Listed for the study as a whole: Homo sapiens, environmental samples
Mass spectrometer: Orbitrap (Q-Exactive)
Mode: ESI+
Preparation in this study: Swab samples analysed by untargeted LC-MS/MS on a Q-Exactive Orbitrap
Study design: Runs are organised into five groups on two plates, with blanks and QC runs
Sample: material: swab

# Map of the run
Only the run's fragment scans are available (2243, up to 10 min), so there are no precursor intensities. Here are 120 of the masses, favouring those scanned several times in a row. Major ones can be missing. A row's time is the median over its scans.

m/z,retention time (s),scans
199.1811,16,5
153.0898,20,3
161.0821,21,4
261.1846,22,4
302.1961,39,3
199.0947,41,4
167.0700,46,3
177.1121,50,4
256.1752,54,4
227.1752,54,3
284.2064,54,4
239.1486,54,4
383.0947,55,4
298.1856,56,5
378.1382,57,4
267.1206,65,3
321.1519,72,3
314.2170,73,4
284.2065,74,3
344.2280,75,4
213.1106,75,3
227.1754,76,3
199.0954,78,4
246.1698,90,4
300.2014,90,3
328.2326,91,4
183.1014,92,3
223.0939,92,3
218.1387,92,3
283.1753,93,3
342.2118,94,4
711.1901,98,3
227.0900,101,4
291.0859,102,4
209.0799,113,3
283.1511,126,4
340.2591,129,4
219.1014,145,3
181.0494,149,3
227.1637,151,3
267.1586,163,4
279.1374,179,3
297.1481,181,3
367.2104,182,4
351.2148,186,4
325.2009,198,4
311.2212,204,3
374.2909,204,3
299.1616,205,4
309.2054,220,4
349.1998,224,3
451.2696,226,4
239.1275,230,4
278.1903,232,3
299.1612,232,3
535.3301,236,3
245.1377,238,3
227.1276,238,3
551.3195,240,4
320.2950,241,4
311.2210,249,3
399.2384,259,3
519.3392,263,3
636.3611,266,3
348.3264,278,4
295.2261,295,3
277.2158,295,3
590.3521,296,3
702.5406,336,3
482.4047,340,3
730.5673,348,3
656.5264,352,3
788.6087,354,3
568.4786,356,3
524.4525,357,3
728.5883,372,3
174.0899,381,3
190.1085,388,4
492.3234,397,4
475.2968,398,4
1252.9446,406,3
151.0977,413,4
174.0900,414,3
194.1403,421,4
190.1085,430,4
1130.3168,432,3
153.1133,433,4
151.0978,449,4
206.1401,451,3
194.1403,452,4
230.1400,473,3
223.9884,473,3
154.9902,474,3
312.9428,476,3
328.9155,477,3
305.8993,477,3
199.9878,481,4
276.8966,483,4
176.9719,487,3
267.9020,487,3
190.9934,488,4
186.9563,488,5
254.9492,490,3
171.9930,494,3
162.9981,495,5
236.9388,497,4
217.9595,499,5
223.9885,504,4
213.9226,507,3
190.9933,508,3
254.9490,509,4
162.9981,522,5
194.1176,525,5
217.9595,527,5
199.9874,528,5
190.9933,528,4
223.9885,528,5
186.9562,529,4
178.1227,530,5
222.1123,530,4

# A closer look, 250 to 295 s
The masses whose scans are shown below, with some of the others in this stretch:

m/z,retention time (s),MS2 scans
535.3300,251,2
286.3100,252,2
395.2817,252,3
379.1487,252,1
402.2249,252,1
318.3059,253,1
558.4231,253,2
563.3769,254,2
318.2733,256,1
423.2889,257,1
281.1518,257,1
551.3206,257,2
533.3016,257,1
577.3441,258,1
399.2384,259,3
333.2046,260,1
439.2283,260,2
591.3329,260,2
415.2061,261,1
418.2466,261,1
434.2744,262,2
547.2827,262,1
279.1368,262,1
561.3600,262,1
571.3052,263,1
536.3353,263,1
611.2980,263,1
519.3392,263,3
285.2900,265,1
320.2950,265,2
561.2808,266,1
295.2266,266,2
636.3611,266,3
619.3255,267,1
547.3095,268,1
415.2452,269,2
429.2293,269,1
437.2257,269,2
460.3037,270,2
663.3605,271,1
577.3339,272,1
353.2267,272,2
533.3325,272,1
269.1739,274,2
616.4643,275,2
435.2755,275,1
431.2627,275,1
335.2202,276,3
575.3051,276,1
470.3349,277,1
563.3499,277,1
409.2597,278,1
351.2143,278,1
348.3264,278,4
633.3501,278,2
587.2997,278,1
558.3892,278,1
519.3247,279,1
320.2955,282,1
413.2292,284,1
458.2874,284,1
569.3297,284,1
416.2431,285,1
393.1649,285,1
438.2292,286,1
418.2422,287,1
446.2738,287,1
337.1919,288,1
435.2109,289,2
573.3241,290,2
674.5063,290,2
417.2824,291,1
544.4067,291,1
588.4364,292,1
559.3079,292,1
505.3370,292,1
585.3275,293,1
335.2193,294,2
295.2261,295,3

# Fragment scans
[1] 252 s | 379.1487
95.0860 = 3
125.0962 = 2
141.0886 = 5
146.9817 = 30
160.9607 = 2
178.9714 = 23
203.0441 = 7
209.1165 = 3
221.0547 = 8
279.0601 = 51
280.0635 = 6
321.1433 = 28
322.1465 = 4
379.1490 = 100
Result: Likely formula C14H29O8P ([M+Na]+, ion C14H29NaO8P+).
Peaks: 379.1490 C14H29NaO8P+ (precursor) | 321.1433 C12H27NaO6P+ (loss of C2H2O2) | 279.0601 C8H17NaO7P+ | 221.0547 C6H15NaO5P+ | 209.1165 C12H17O3+ | 203.0441 C6H13NaO4P+ | 178.9714 C2H5NaO6P+ | 160.9607 C2H3NaO5P+ | 146.9817 C2H5NaO4P+ | 141.0886 C6H14NaO2+ | 125.0962 C8H13O+ | 95.0860 C7H11+
Ranked candidates for C14H29O8P [M+Na]+: CCCCOCCOP(=O)(OCCOCCCC)OCC(=O)O (in silico): 15% | 2-bis(hexylperoxy)phosphoryloxyacetic acid, CCCCCCOOP(=O)(OCC(=O)O)OOCCCCCC: 3% | none of these: 82%

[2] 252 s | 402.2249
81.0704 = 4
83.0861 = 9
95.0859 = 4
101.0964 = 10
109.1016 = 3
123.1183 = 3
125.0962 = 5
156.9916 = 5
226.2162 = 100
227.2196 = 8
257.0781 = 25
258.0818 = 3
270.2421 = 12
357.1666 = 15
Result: Ranked ion formulas (unconfirmed): C21H33NNaO5+ 0.08. Neutral losses: C2H7N to 357.1666. Small ions: 125.0962 C8H13O+, 101.0964 C6H13O+, 83.0861 C6H11+.

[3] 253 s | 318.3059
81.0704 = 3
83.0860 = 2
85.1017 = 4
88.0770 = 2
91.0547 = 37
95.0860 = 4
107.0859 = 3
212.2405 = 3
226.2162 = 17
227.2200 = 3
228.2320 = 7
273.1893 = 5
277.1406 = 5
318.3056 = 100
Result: Small ions: 107.0859 C8H11+, 95.0860 C7H11+, 91.0547 C7H7+, 85.1017 C6H13+, 83.0860 C6H11+, 81.0704 C6H9+. Often a marker: 91.0547 (benzyl or tropylium); isomers are possible.

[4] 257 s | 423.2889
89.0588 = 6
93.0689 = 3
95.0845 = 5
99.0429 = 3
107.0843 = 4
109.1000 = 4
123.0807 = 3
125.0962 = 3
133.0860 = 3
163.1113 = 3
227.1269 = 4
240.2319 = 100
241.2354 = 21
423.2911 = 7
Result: Best ion formula, uncertain: C20H43N2O5S+. Another ion of the same compound would help confirm this.
Peaks: 423.2911 C20H43N2O5S+ (precursor) | 240.2319 C15H30NO+

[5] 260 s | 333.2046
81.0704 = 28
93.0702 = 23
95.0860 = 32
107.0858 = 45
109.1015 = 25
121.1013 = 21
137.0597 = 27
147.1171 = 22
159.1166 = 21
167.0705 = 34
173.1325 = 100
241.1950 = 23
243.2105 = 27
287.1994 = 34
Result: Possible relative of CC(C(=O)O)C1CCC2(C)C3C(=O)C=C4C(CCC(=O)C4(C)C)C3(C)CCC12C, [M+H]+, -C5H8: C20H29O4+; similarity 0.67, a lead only. Ranked ion formulas (unconfirmed): C20H29O4+ 0.68. Under C20H29O4+: fragments: 287.1994 C19H27O2+, 243.2105 C18H27+, 241.1950 C18H25+, 173.1325 C13H17+, 167.0705 C9H11O3+, 159.1166 C12H15+, 147.1171 C11H15+, 137.0597 C8H9O2+, 121.1013 C9H13+, 109.1015 C8H13+, 107.0858 C8H11+, 95.0860 C7H11+, 93.0702 C7H9+, 81.0704 C6H9+. Neutral losses: CH2O2 to 287.1994.

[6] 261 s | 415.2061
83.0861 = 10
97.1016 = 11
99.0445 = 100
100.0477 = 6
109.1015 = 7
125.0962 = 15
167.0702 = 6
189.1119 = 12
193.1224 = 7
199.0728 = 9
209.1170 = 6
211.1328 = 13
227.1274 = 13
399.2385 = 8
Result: Ranked ion formulas (unconfirmed): C19H31N2O8+ 0.13. Small ions: 125.0962 C8H13O+, 109.1015 C8H13+, 99.0445 C5H7O2+, 97.1016 C7H13+, 83.0861 C6H11+.

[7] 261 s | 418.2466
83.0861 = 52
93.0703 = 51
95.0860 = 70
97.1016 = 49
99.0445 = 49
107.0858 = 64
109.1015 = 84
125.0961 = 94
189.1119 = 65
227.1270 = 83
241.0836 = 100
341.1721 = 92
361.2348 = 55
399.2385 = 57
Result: Small ions: 125.0961 C8H13O+, 109.1015 C8H13+, 107.0858 C8H11+, 99.0445 C5H7O2+, 97.1016 C7H13+, 95.0860 C7H11+, 93.0703 C7H9+, 83.0861 C6H11+.

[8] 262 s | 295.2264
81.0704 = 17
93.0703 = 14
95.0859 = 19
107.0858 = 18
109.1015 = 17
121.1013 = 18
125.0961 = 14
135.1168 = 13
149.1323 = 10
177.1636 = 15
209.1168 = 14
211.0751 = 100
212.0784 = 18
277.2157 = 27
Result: Likely formula C18H30O3 ([M+H]+, ion C18H31O3+).
Peaks: 277.2157 C18H29O2+ (loss of H2O) | 209.1168 C12H17O3+ (loss of C6H14) | 177.1636 C13H21+ | 149.1323 C11H17+ | 135.1168 C10H15+ | 125.0961 C8H13O+ | 121.1013 C9H13+ | 109.1015 C8H13+ | 107.0858 C8H11+ | 95.0859 C7H11+ | 93.0703 C7H9+ | 81.0704 C6H9+

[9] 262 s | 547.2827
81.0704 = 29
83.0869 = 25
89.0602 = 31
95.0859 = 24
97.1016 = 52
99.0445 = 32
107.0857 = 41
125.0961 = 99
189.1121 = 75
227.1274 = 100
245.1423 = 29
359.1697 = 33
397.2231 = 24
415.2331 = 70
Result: Ranked ion formulas (unconfirmed): C29H43N2O6S+ 0.23. Small ions: 125.0961 C8H13O+, 107.0857 C8H11+, 99.0445 C5H7O2+, 97.1016 C7H13+, 95.0859 C7H11+, 89.0602 C4H9O2+, 81.0704 C6H9+. Often a marker: 89.0602 (polyethylene glycol unit); isomers are possible.

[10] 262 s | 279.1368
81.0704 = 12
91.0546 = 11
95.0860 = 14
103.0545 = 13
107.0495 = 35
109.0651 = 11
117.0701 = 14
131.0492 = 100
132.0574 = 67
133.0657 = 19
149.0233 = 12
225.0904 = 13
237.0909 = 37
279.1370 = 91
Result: Best ion formula, uncertain: C19H19O2+.
Peaks: 279.1370 C19H19O2+ (precursor) | 237.0909 C16H13O2+ (loss of C3H6) | 225.0904 C15H13O2+ (loss of C4H6) | 133.0657 C9H9O+ | 132.0574 C9H8O+• | 131.0492 C9H7O+ | 117.0701 C9H9+ | 109.0651 C7H9O+ | 107.0495 C7H7O+ | 103.0545 C8H7+ | 95.0860 C7H11+ | 91.0546 C7H7+ | 81.0704 C6H9+

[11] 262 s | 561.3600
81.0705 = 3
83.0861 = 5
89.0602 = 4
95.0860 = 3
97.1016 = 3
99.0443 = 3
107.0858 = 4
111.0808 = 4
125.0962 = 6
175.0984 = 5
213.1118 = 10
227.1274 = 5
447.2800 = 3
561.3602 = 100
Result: Likely formula C27H54O10 ([M+Na]+, ion C27H54NaO10+). Another ion of the same compound would help confirm this.
Peaks: 561.3602 C27H54NaO10+ (precursor) | 227.1274 C12H19O4+ | 213.1118 C11H17O4+ | 125.0962 C8H13O+ | 111.0808 C7H11O+ | 107.0858 C8H11+ | 99.0443 C5H7O2+ | 97.1016 C7H13+ | 95.0860 C7H11+ | 89.0602 C4H9O2+ | 83.0861 C6H11+ | 81.0705 C6H9+

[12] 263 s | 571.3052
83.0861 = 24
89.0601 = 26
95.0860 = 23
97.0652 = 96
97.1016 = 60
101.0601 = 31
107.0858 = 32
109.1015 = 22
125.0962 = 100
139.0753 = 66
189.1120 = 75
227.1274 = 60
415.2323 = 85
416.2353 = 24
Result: Small ions: 125.0962 C8H13O+, 109.1015 C8H13+, 107.0858 C8H11+, 101.0601 C5H9O2+, 97.1016 C7H13+, 97.0652 C6H9O+, 95.0860 C7H11+, 89.0601 C4H9O2+, 83.0861 C6H11+. Often a marker: 89.0601 (polyethylene glycol unit); isomers are possible.

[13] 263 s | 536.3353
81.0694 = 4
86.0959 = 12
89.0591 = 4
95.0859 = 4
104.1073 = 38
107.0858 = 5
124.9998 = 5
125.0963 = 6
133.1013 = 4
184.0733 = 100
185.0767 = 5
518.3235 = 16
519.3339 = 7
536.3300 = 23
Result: Tentatively the lipid LPC 18:2;O (C26H50NO8P, [M+H]+).
Peaks: 536.3300 C26H51NO8P+ (precursor) | 518.3235 C26H49NO7P+ (loss of H2O) | 184.0733 C5H15NO4P+ | 125.0963 C8H13O+ | 124.9998 C2H6O4P+ | 107.0858 C8H11+ | 104.1073 C5H14NO+ | 95.0859 C7H11+ | 89.0591 C4H9O2+ | 86.0959 C5H12N+ | 81.0694 C6H9+

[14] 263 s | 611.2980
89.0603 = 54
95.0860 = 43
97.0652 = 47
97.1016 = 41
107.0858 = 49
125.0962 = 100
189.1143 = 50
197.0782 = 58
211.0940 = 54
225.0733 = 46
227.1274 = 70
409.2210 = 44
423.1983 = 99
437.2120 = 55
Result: Small ions: 125.0962 C8H13O+, 107.0858 C8H11+, 97.1016 C7H13+, 97.0652 C6H9O+, 95.0860 C7H11+, 89.0603 C4H9O2+. Often a marker: 89.0603 (polyethylene glycol unit); isomers are possible.

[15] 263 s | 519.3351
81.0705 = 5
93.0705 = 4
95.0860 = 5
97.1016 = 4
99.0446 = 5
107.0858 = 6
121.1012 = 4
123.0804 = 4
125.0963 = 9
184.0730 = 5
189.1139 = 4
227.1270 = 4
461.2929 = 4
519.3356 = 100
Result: Small ions: 125.0963 C8H13O+, 123.0804 C8H11O+, 121.1012 C9H13+, 107.0858 C8H11+, 99.0446 C5H7O2+, 97.1016 C7H13+, 95.0860 C7H11+, 93.0705 C7H9+, 81.0705 C6H9+.

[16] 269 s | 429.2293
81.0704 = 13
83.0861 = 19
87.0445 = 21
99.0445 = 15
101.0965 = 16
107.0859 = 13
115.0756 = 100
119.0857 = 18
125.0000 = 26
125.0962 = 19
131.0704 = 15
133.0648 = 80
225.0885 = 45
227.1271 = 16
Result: Small ions: 131.0704 C6H11O3+, 125.0962 C8H13O+, 119.0857 C9H11+, 115.0756 C6H11O2+, 107.0859 C8H11+, 101.0965 C6H13O+, 99.0445 C5H7O2+, 87.0445 C4H7O2+, 83.0861 C6H11+, 81.0704 C6H9+.

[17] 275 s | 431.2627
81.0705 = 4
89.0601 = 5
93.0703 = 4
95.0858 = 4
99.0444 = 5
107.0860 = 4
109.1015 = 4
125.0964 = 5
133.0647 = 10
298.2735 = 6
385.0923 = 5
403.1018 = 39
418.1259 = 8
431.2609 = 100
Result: Small ions: 125.0964 C8H13O+, 109.1015 C8H13+, 107.0860 C8H11+, 99.0444 C5H7O2+, 95.0858 C7H11+, 93.0703 C7H9+, 89.0601 C4H9O2+, 81.0705 C6H9+.

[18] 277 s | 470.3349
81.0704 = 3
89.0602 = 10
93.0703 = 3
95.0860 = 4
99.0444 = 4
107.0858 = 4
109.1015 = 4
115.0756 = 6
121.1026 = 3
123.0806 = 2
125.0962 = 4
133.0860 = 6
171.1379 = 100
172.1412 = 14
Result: [M+NH4]+ of C22H44O9; best candidate, uncertain: CCCCCCCC(=O)OCCOCCOCCOCCOCCOCCOCCO. Class: Fatty Acyls.
Peaks: 171.1379 C10H19O2+ | 115.0756 C6H11O2+ | 89.0602 C4H9O2+
Ranked candidates for C22H44O9 [M+NH4]+: CCCCCCCC(=O)OCCOCCOCCOCCOCCOCCOCCO: 69% | none of these: 31%

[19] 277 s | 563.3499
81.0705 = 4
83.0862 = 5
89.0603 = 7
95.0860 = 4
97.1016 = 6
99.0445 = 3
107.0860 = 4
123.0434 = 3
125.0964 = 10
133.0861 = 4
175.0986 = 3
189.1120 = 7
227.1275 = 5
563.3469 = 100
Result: Small ions: 125.0964 C8H13O+, 107.0860 C8H11+, 99.0445 C5H7O2+, 97.1016 C7H13+, 95.0860 C7H11+, 89.0603 C4H9O2+, 83.0862 C6H11+, 81.0705 C6H9+. Often a marker: 89.0603 (polyethylene glycol unit); isomers are possible.

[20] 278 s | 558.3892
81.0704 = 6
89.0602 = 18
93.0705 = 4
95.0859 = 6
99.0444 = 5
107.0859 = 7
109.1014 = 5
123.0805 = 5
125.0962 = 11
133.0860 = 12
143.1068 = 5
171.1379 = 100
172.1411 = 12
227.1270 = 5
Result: Small ions: 125.0962 C8H13O+, 109.1014 C8H13+, 107.0859 C8H11+, 95.0859 C7H11+, 89.0602 C4H9O2+, 81.0704 C6H9+. Often a marker: 89.0602 (polyethylene glycol unit); isomers are possible.

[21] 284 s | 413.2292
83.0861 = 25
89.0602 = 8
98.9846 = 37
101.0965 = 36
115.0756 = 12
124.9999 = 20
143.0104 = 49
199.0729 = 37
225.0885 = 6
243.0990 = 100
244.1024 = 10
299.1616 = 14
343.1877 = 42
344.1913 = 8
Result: Likely formula C18H37O8P ([M+H]+, ion C18H38O8P+). Class: Organic phosphoric acids and derivatives.
Peaks: 343.1877 C14H32O7P+ (loss of C4H6O) | 299.1616 C12H28O6P+ | 243.0990 C8H20O6P+ | 225.0885 C8H18O5P+ | 199.0729 C6H16O5P+ | 143.0104 C2H8O5P+ | 124.9999 C2H6O4P+ | 115.0756 C6H11O2+ | 101.0965 C6H13O+ | 98.9846 H4O4P+ | 89.0602 C4H9O2+ | 83.0861 C6H11+
Ranked candidates for C18H37O8P [M+H]+: bis(2-butoxyethyl) 2-(4-oxobutoxy)ethyl phosphate, CCCCOCCOP(=O)(OCCOCCCC)OCCOCCCC=O: 7% | CCCCOCCOP(=O)(OCCOCCCC)OCCOCCC(C)=O (in silico): 7% | none of these: 86%

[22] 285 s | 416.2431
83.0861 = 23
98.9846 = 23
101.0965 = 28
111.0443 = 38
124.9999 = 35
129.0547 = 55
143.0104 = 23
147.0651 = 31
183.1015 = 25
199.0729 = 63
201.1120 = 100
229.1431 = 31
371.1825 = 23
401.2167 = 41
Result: Small ions: 129.0547 C6H9O3+, 111.0443 C6H7O2+, 101.0965 C6H13O+, 83.0861 C6H11+.

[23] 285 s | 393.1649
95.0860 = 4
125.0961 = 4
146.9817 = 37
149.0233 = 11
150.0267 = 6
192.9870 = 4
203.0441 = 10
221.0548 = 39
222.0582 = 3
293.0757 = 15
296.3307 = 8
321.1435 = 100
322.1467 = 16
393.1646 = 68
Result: Likely formula C15H31O8P ([M+Na]+, ion C15H31NaO8P+). Class: Organic phosphoric acids and derivatives.
Peaks: 393.1646 C15H31NaO8P+ (precursor) | 321.1435 C12H27NaO6P+ (loss of C3H4O2) | 293.0757 C9H19NaO7P+ | 221.0548 C6H15NaO5P+ | 203.0441 C6H13NaO4P+ | 192.9870 C3H7NaO6P+ | 149.0233 C8H5O3+ | 146.9817 C2H5NaO4P+
Ranked candidates for C15H31O8P [M+Na]+: 2-[bis(2-butoxyethoxy)phosphoryloxy]ethyl formate, CCCCOCCOP(=O)(OCCOC=O)OCCOCCCC: 28% | CCCCOCCOP(=O)(OCCOCCCC)OCCC(=O)O (in silico): 13% | none of these: 59%

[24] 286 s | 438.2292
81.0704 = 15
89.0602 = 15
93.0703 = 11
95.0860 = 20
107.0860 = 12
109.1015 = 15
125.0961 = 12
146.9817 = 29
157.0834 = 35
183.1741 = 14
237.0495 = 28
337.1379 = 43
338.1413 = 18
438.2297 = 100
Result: Small ions: 125.0961 C8H13O+, 109.1015 C8H13+, 107.0860 C8H11+, 95.0860 C7H11+, 93.0703 C7H9+, 89.0602 C4H9O2+, 81.0704 C6H9+. Often a marker: 89.0602 (polyethylene glycol unit); isomers are possible.

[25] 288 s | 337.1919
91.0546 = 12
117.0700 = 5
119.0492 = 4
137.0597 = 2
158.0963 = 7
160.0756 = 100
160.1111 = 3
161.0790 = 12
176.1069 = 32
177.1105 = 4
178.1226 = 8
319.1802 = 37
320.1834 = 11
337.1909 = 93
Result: Ranked ion formulas (unconfirmed): C21H25N2O2+ 0.73. If right, neutral C21H24N2O2, [M+H]+. Under C21H25N2O2+: assigned product ions: 319.1802 C21H23N2O+, 178.1226 C11H16NO+, 176.1069 C11H14NO+, 160.0756 C10H10NO+, 158.0963 C11H12N+, 117.0700 C9H9+, 91.0546 C7H7+.

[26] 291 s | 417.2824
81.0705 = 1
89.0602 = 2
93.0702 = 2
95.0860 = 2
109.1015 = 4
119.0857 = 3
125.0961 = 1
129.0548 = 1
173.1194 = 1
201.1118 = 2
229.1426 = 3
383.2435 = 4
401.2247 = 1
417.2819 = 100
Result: Best ion formula, uncertain: C20H42NaO7+. Another ion of the same compound would help confirm this.
Peaks: 417.2819 C20H42NaO7+ (precursor) | 229.1426 C12H21O4+ | 201.1118 C10H17O4+ | 129.0548 C6H9O3+ | 125.0961 C8H13O+ | 119.0857 C9H11+ | 109.1015 C8H13+ | 95.0860 C7H11+ | 93.0702 C7H9+ | 89.0602 C4H9O2+ | 81.0705 C6H9+

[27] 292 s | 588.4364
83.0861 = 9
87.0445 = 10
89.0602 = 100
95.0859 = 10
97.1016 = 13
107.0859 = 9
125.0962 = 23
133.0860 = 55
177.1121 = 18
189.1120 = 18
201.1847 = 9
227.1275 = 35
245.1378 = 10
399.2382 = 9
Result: Small ions: 125.0962 C8H13O+, 107.0859 C8H11+, 97.1016 C7H13+, 95.0859 C7H11+, 89.0602 C4H9O2+, 87.0445 C4H7O2+, 83.0861 C6H11+. Often a marker: 89.0602 (polyethylene glycol unit); isomers are possible.

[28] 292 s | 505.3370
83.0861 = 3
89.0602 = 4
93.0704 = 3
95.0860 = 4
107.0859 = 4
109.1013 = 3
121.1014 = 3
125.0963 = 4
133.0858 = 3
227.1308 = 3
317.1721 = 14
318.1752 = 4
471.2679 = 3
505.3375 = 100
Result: Likely formula C24H50O9 ([M+Na]+, ion C24H50NaO9+). Another ion of the same compound would help confirm this.
Peaks: 505.3375 C24H50NaO9+ (precursor) | 125.0963 C8H13O+ | 121.1014 C9H13+ | 109.1013 C8H13+ | 107.0859 C8H11+ | 95.0860 C7H11+ | 93.0704 C7H9+ | 89.0602 C4H9O2+ | 83.0861 C6H11+

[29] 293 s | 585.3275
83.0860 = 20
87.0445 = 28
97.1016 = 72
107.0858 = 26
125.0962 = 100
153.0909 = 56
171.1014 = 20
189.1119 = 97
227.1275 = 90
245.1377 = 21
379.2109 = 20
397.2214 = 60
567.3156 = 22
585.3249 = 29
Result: Best ion formula, uncertain: C30H49O11+.
Peaks: 585.3249 C30H49O11+ (precursor) | 567.3156 C30H47O10+ (loss of H2O) | 397.2214 C21H33O7+ | 379.2109 C21H31O6+ | 245.1377 C12H21O5+ | 227.1275 C12H19O4+ | 189.1119 C9H17O4+ | 171.1014 C9H15O3+ | 153.0909 C9H13O2+ | 125.0962 C8H13O+ | 107.0858 C8H11+ | 97.1016 C7H13+ | 87.0445 C4H7O2+ | 83.0860 C6H11+

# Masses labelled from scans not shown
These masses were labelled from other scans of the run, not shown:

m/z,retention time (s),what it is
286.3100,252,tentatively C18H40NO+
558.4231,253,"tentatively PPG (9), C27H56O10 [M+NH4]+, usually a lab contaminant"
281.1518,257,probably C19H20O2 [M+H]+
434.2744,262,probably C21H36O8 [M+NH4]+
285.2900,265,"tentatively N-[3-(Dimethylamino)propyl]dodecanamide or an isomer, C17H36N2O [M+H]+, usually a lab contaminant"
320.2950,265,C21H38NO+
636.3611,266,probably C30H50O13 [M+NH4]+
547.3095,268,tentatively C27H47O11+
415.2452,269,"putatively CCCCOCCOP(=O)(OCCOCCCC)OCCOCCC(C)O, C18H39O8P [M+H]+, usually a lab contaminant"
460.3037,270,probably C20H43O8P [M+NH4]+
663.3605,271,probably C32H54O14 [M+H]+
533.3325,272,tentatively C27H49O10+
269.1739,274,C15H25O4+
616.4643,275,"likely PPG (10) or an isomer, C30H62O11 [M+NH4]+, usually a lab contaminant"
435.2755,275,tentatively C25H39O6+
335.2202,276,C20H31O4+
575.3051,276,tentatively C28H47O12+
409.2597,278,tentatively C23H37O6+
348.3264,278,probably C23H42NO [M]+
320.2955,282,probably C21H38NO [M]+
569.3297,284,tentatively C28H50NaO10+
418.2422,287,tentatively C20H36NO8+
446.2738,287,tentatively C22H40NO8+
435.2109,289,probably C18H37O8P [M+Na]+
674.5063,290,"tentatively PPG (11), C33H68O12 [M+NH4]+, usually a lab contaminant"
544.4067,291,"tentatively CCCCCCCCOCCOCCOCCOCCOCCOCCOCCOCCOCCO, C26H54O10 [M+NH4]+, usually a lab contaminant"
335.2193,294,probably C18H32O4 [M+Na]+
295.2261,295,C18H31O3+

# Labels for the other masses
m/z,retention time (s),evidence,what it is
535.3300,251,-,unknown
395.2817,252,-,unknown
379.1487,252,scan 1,probably C14H29O8P [M+Na]+
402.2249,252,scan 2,unknown
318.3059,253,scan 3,unknown
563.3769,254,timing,"probably [M+Na]+ of the molecule that gives 558.4231 (tentatively PPG (9)), usually a lab contaminant"
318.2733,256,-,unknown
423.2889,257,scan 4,tentatively C20H43N2O5S+
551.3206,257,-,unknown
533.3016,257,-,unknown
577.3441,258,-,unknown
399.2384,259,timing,probably [M+H-H2O]+ of the molecule that gives 434.2744 (C21H36O8)
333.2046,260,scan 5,unknown
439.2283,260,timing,probably [M+Na]+ of the molecule that gives 434.2744 (C21H36O8)
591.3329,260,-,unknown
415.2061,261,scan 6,unknown
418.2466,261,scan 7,unknown
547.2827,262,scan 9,unknown
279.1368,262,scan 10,tentatively C19H19O2+
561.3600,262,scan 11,probably C27H54O10 [M+Na]+
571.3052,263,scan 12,unknown
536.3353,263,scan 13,"tentatively LPC 18:2;O, C26H50NO8P [M+H]+"
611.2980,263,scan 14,unknown
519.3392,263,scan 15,unknown
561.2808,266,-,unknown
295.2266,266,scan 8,probably C18H30O3 [M+H]+
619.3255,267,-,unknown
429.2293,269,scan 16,unknown
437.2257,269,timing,"probably [M+Na]+ of the molecule that gives 415.2452 (putatively CCCCOCCOP(=O)(OCCOCCCC)OCCOCCC(C)O), usually a lab contaminant"
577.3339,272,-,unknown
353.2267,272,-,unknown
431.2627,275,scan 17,unknown
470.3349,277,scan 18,"tentatively CCCCCCCC(=O)OCCOCCOCCOCCOCCOCCOCCO, C22H44O9 [M+NH4]+, usually a lab contaminant"
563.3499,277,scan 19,unknown
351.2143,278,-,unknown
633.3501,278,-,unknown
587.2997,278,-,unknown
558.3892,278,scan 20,unknown
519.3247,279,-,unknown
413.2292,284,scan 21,probably C18H37O8P [M+H]+
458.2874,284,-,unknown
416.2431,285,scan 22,unknown
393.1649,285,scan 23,probably C15H31O8P [M+Na]+
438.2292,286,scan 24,unknown
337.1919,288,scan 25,unknown
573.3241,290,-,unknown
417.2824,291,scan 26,tentatively C20H42NaO7+
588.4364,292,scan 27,unknown
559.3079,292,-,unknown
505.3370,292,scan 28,probably C24H50O9 [M+Na]+
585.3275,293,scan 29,tentatively C30H49O11+

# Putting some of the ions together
- At 253 s, 2 masses probably come from one molecule, tentatively PPG (9) (C27H56O10), usually a lab contaminant: 558.4231 [M+NH4]+ and 563.3769 [M+Na]+.
- At 262 s, 3 masses probably come from one molecule, C21H36O8: 434.2744 [M+NH4]+, 439.2283 [M+Na]+ and 399.2384 [M+H-H2O]+.
- At 269 s, 2 masses probably come from one molecule, putatively CCCCOCCOP(=O)(OCCOCCCC)OCCOCCC(C)O (C18H39O8P), usually a lab contaminant: 415.2452 [M+H]+ and 437.2257 [M+Na]+.